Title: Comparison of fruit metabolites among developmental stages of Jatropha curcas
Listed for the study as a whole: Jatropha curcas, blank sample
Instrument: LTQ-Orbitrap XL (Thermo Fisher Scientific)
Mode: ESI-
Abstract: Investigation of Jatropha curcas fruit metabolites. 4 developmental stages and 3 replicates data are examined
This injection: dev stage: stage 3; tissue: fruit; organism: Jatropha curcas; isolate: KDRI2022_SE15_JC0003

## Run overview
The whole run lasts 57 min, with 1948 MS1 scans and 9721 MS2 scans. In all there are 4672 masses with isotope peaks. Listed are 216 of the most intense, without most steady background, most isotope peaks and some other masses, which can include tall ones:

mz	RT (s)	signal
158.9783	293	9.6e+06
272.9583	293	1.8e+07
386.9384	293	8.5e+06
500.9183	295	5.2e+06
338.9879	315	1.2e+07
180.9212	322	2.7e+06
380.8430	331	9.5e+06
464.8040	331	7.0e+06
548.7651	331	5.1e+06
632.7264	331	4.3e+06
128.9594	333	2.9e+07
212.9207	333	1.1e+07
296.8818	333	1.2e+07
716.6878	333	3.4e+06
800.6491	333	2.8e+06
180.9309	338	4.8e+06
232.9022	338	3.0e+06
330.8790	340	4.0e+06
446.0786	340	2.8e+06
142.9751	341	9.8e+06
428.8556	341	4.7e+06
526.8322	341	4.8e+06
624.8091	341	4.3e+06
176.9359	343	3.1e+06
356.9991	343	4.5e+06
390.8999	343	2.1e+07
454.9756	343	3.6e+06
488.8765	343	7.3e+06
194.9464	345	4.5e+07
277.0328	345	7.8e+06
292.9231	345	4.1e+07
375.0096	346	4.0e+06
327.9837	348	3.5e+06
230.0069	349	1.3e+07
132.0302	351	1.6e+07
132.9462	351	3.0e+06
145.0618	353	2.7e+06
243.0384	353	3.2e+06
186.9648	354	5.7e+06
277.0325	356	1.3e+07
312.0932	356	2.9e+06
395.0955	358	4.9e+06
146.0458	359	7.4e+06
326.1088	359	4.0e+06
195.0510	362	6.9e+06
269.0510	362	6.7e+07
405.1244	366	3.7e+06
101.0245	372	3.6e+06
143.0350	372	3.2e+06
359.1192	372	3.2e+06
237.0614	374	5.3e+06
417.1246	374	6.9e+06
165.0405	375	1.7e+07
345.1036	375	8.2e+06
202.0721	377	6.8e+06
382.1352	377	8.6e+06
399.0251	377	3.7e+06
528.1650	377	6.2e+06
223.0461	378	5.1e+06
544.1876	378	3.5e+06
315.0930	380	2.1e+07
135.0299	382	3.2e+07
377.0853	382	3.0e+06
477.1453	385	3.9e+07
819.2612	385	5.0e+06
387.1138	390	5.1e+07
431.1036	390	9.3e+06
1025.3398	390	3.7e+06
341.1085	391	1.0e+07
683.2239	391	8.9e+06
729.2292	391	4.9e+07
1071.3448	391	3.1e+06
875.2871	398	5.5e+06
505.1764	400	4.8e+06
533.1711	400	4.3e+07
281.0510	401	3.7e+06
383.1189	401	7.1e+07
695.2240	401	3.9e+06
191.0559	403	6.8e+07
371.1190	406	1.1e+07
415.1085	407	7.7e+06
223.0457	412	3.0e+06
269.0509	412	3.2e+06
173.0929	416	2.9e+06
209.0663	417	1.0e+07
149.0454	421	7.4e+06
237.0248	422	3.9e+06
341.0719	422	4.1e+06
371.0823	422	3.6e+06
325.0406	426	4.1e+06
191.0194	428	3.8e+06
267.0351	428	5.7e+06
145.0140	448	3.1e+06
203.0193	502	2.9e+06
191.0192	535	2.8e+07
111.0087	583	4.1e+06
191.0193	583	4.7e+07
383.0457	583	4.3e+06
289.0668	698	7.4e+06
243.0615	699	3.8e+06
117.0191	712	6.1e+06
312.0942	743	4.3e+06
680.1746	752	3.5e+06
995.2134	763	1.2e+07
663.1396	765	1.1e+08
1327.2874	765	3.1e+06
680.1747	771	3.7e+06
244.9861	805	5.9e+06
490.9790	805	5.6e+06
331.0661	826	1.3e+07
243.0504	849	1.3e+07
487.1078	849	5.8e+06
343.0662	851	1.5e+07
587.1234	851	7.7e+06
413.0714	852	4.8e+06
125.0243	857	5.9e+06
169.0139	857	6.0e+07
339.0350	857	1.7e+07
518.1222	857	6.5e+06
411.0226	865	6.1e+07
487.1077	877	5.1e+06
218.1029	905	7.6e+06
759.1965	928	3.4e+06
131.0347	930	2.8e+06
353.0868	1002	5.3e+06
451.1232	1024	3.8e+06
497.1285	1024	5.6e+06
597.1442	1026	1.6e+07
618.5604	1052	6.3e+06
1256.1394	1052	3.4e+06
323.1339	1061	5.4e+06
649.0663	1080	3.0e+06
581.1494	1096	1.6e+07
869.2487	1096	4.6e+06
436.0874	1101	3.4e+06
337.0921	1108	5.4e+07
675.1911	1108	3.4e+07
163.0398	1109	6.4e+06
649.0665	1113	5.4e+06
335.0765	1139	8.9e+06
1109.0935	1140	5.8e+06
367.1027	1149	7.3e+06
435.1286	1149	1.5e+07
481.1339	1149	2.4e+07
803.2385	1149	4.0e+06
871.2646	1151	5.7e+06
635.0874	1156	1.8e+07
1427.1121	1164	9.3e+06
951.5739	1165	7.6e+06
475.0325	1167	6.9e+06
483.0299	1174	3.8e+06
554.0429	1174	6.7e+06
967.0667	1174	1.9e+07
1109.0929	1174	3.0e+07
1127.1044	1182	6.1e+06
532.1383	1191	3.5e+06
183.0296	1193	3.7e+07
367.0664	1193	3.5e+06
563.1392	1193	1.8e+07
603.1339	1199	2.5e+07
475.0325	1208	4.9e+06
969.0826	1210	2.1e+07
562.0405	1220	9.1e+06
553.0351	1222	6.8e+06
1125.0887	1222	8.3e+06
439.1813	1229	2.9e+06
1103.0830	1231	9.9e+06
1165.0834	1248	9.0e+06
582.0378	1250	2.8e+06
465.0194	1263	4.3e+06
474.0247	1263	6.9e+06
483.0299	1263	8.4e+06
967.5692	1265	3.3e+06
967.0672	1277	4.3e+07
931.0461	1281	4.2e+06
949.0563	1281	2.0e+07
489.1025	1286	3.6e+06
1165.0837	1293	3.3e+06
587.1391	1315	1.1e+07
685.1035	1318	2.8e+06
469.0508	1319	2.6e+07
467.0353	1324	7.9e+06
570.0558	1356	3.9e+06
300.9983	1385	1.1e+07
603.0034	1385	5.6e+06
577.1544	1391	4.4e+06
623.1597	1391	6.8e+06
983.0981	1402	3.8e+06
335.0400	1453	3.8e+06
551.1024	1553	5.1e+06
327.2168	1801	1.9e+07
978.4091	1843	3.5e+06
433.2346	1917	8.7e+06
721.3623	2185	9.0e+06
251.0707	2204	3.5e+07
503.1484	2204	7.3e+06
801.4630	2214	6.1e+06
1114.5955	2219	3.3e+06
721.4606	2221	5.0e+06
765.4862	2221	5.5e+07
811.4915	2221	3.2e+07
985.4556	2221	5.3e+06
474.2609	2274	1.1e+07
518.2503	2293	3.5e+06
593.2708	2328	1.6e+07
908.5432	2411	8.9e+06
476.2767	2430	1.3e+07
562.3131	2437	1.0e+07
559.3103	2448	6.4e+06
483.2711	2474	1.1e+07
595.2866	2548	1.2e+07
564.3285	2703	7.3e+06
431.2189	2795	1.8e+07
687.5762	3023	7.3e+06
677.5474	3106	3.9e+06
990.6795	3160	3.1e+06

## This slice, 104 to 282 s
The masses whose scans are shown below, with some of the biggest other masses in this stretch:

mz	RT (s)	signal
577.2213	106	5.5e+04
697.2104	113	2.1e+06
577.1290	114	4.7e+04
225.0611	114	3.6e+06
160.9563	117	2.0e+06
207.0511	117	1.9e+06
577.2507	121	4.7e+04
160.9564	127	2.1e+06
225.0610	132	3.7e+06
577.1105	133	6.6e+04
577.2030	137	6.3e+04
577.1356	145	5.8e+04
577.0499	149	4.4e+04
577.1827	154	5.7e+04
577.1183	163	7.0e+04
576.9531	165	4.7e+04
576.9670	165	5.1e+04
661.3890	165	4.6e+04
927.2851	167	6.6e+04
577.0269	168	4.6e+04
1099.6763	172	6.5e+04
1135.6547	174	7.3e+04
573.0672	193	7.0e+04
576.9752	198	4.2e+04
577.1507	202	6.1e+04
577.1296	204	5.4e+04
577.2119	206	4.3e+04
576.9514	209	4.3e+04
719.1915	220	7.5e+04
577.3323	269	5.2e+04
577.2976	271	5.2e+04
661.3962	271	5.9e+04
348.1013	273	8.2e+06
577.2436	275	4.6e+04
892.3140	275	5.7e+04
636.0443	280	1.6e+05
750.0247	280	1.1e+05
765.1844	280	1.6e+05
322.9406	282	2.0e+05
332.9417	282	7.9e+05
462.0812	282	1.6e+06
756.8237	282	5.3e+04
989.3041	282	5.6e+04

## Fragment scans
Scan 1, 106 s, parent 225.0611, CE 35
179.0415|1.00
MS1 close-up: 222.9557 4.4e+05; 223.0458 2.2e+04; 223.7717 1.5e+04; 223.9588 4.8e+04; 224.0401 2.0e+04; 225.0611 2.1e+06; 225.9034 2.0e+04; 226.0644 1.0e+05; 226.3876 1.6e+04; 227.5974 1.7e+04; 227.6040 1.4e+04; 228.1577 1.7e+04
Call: Best ion formula, uncertain: C7H13O8-. This scan alone may not settle the call. Much of the strong signal is not assigned to this ion.

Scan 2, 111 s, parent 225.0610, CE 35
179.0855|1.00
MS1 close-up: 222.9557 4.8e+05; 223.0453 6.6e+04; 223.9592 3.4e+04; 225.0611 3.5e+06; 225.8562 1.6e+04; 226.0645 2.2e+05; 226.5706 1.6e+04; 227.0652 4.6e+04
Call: Best ion formula, uncertain: C7H13O8-. This scan alone may not settle the call. Much of the strong signal is not assigned to this ion.

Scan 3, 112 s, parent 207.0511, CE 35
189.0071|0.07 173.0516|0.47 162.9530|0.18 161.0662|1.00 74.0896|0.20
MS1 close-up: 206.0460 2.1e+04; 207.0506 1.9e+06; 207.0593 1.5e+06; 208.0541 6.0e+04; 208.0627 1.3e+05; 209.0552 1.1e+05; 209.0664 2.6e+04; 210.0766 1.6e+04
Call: Best ion formula, uncertain: C7H11O7-. This ion alone may not settle the call. Much of the strong signal is not assigned to this ion.

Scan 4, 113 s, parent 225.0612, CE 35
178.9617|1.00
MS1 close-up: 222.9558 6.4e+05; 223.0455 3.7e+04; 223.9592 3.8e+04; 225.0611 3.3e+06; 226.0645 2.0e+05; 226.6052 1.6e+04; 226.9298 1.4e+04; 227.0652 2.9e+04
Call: Best ion formula, uncertain: C7H13O8-. Much of the strong signal is not assigned to this ion.

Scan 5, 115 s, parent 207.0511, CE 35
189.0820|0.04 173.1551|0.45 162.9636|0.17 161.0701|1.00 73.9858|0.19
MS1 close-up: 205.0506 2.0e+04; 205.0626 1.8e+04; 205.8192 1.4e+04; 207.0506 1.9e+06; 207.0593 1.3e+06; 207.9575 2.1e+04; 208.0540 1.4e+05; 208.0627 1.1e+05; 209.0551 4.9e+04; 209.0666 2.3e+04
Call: Best ion formula, uncertain: C7H11O7-. This ion alone may not settle the call. Much of the strong signal is not assigned to this ion.

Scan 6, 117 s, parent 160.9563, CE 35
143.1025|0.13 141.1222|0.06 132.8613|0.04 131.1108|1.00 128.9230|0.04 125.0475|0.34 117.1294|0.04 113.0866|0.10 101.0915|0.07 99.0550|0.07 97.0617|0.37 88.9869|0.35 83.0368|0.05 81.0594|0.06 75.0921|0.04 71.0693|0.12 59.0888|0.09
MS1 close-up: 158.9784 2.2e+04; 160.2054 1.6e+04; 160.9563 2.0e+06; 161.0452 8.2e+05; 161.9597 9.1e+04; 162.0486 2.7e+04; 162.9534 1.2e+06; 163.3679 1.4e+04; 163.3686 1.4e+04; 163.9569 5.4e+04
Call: Best ion formula, uncertain: C6H3Cl2O-. Possibly formed in the source. Much of the strong signal is not assigned to this ion.

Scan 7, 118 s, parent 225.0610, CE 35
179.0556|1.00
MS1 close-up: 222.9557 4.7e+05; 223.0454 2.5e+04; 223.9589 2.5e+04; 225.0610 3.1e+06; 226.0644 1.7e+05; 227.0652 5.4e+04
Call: Best ion formula, uncertain: C7H13O8-.
Peaks: 179.0556 C6H11O6-

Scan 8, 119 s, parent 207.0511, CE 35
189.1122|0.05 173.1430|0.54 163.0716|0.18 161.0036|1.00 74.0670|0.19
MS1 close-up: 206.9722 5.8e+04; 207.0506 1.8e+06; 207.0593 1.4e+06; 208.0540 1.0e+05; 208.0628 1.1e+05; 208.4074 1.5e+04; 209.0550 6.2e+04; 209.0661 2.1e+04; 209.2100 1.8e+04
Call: Best ion formula, uncertain: C7H11O7-. This ion alone may not settle the call. Much of the strong signal is not assigned to this ion.

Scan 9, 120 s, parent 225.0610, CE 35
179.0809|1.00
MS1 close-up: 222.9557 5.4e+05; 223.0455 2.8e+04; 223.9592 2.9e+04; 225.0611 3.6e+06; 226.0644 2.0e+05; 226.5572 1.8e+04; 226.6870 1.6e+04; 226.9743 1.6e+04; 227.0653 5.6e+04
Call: Best ion formula, uncertain: C7H13O8-. This scan alone may not settle the call. Much of the strong signal is not assigned to this ion.

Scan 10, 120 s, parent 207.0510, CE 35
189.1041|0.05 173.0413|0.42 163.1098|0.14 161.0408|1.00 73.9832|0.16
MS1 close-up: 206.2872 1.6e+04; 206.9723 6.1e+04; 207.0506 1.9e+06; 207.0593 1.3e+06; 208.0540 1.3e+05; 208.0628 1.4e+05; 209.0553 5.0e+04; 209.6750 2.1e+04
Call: Best ion formula, uncertain: C7H11O7-. This ion alone may not settle the call. Much of the strong signal is not assigned to this ion.

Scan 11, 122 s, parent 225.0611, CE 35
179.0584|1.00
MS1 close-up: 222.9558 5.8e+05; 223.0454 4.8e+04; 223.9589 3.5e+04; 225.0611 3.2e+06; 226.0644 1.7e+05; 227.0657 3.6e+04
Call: Best ion formula, uncertain: C7H13O8-. This scan alone may not settle the call.

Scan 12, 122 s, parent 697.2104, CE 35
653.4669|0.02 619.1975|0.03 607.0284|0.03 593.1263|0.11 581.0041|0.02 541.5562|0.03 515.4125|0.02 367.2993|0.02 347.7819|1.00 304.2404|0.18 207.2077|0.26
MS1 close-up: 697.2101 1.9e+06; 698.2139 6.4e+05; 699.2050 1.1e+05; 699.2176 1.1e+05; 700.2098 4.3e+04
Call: Best ion formula, uncertain: C32H37N6O8S2-. This ion alone may not settle the call. Much of the strong signal is not assigned to this ion.

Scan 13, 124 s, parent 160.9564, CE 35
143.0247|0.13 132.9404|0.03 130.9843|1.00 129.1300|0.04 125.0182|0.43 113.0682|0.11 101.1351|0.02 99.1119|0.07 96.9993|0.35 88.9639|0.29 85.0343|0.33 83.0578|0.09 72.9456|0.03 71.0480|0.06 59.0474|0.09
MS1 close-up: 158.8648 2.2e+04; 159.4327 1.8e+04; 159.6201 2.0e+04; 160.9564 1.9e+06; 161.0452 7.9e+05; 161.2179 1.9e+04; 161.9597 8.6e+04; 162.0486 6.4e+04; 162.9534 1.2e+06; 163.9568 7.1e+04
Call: Best ion formula, uncertain: C6H3Cl2O-. Possibly formed in the source. Much of the strong signal is not assigned to this ion.

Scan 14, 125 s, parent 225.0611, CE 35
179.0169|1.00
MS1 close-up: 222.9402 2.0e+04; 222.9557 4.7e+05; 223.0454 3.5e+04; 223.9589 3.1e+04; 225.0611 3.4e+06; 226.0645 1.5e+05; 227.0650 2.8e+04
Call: Best ion formula, uncertain: C7H13O8-. This scan alone may not settle the call. Much of the strong signal is not assigned to this ion.

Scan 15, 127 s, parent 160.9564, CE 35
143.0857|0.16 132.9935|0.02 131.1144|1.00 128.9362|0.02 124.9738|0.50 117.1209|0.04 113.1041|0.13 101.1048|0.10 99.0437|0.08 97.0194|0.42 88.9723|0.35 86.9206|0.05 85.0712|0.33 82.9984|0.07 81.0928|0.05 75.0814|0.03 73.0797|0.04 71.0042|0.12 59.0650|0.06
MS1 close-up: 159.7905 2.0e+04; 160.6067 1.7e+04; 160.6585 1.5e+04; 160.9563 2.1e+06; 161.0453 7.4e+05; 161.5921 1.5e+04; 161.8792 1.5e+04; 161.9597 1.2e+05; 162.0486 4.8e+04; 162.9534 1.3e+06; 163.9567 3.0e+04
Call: Best ion formula, uncertain: C6H3Cl2O-. Possibly formed in the source. Much of the strong signal is not assigned to this ion.

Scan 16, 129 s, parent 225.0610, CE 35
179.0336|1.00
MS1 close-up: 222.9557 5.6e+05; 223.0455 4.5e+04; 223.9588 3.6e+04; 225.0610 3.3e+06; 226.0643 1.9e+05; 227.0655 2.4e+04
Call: Best ion formula, uncertain: C7H13O8-. This scan alone may not settle the call. Much of the strong signal is not assigned to this ion.

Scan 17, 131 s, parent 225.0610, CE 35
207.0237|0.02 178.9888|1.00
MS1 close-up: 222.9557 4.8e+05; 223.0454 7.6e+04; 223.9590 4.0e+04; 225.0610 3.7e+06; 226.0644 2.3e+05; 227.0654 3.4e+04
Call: Best ion formula, uncertain: C7H13O8-. Much of the strong signal is not assigned to this ion.

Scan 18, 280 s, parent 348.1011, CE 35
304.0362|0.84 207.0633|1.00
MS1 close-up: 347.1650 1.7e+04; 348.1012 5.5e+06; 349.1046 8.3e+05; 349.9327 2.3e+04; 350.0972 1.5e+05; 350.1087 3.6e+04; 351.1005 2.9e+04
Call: Tentatively Ampicillin, CC1(C)SC2C(NC(=O)C(N)c3ccccc3)C(=O)N2C1C(=O)O or a related isomer (C16H19N3O4S, [M-H]-). This scan alone may not settle the call.

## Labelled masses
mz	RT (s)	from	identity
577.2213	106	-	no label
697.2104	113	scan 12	tentatively C32H37N6O8S2- (the spectrum may be mixed)
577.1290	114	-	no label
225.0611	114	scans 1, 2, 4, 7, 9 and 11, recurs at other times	tentatively C7H13O8- (the spectrum may be mixed) (perhaps background, or a peak's tail)
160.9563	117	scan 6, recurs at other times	tentatively C6H3Cl2O- (the spectrum may be mixed) (perhaps background, or a peak's tail)
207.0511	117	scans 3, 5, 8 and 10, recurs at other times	tentatively C7H11O7- (the spectrum may be mixed) (perhaps background, or a peak's tail)
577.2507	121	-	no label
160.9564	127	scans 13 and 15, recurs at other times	tentatively C6H3Cl2O- (the spectrum may be mixed) (perhaps background, or a peak's tail)
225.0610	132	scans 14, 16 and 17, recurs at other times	tentatively C7H13O8- (the spectrum may be mixed) (perhaps background, or a peak's tail)
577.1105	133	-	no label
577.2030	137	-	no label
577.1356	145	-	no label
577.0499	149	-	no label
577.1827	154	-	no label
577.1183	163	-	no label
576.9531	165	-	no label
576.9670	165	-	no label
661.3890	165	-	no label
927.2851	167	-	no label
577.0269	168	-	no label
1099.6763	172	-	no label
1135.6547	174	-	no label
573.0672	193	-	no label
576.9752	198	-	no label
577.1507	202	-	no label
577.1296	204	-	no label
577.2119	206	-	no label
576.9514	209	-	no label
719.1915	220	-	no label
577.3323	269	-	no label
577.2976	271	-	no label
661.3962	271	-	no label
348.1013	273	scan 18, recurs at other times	tentatively Ampicillin or an isomer, C16H19N3O4S [M-H]- (perhaps background, or a peak's tail)
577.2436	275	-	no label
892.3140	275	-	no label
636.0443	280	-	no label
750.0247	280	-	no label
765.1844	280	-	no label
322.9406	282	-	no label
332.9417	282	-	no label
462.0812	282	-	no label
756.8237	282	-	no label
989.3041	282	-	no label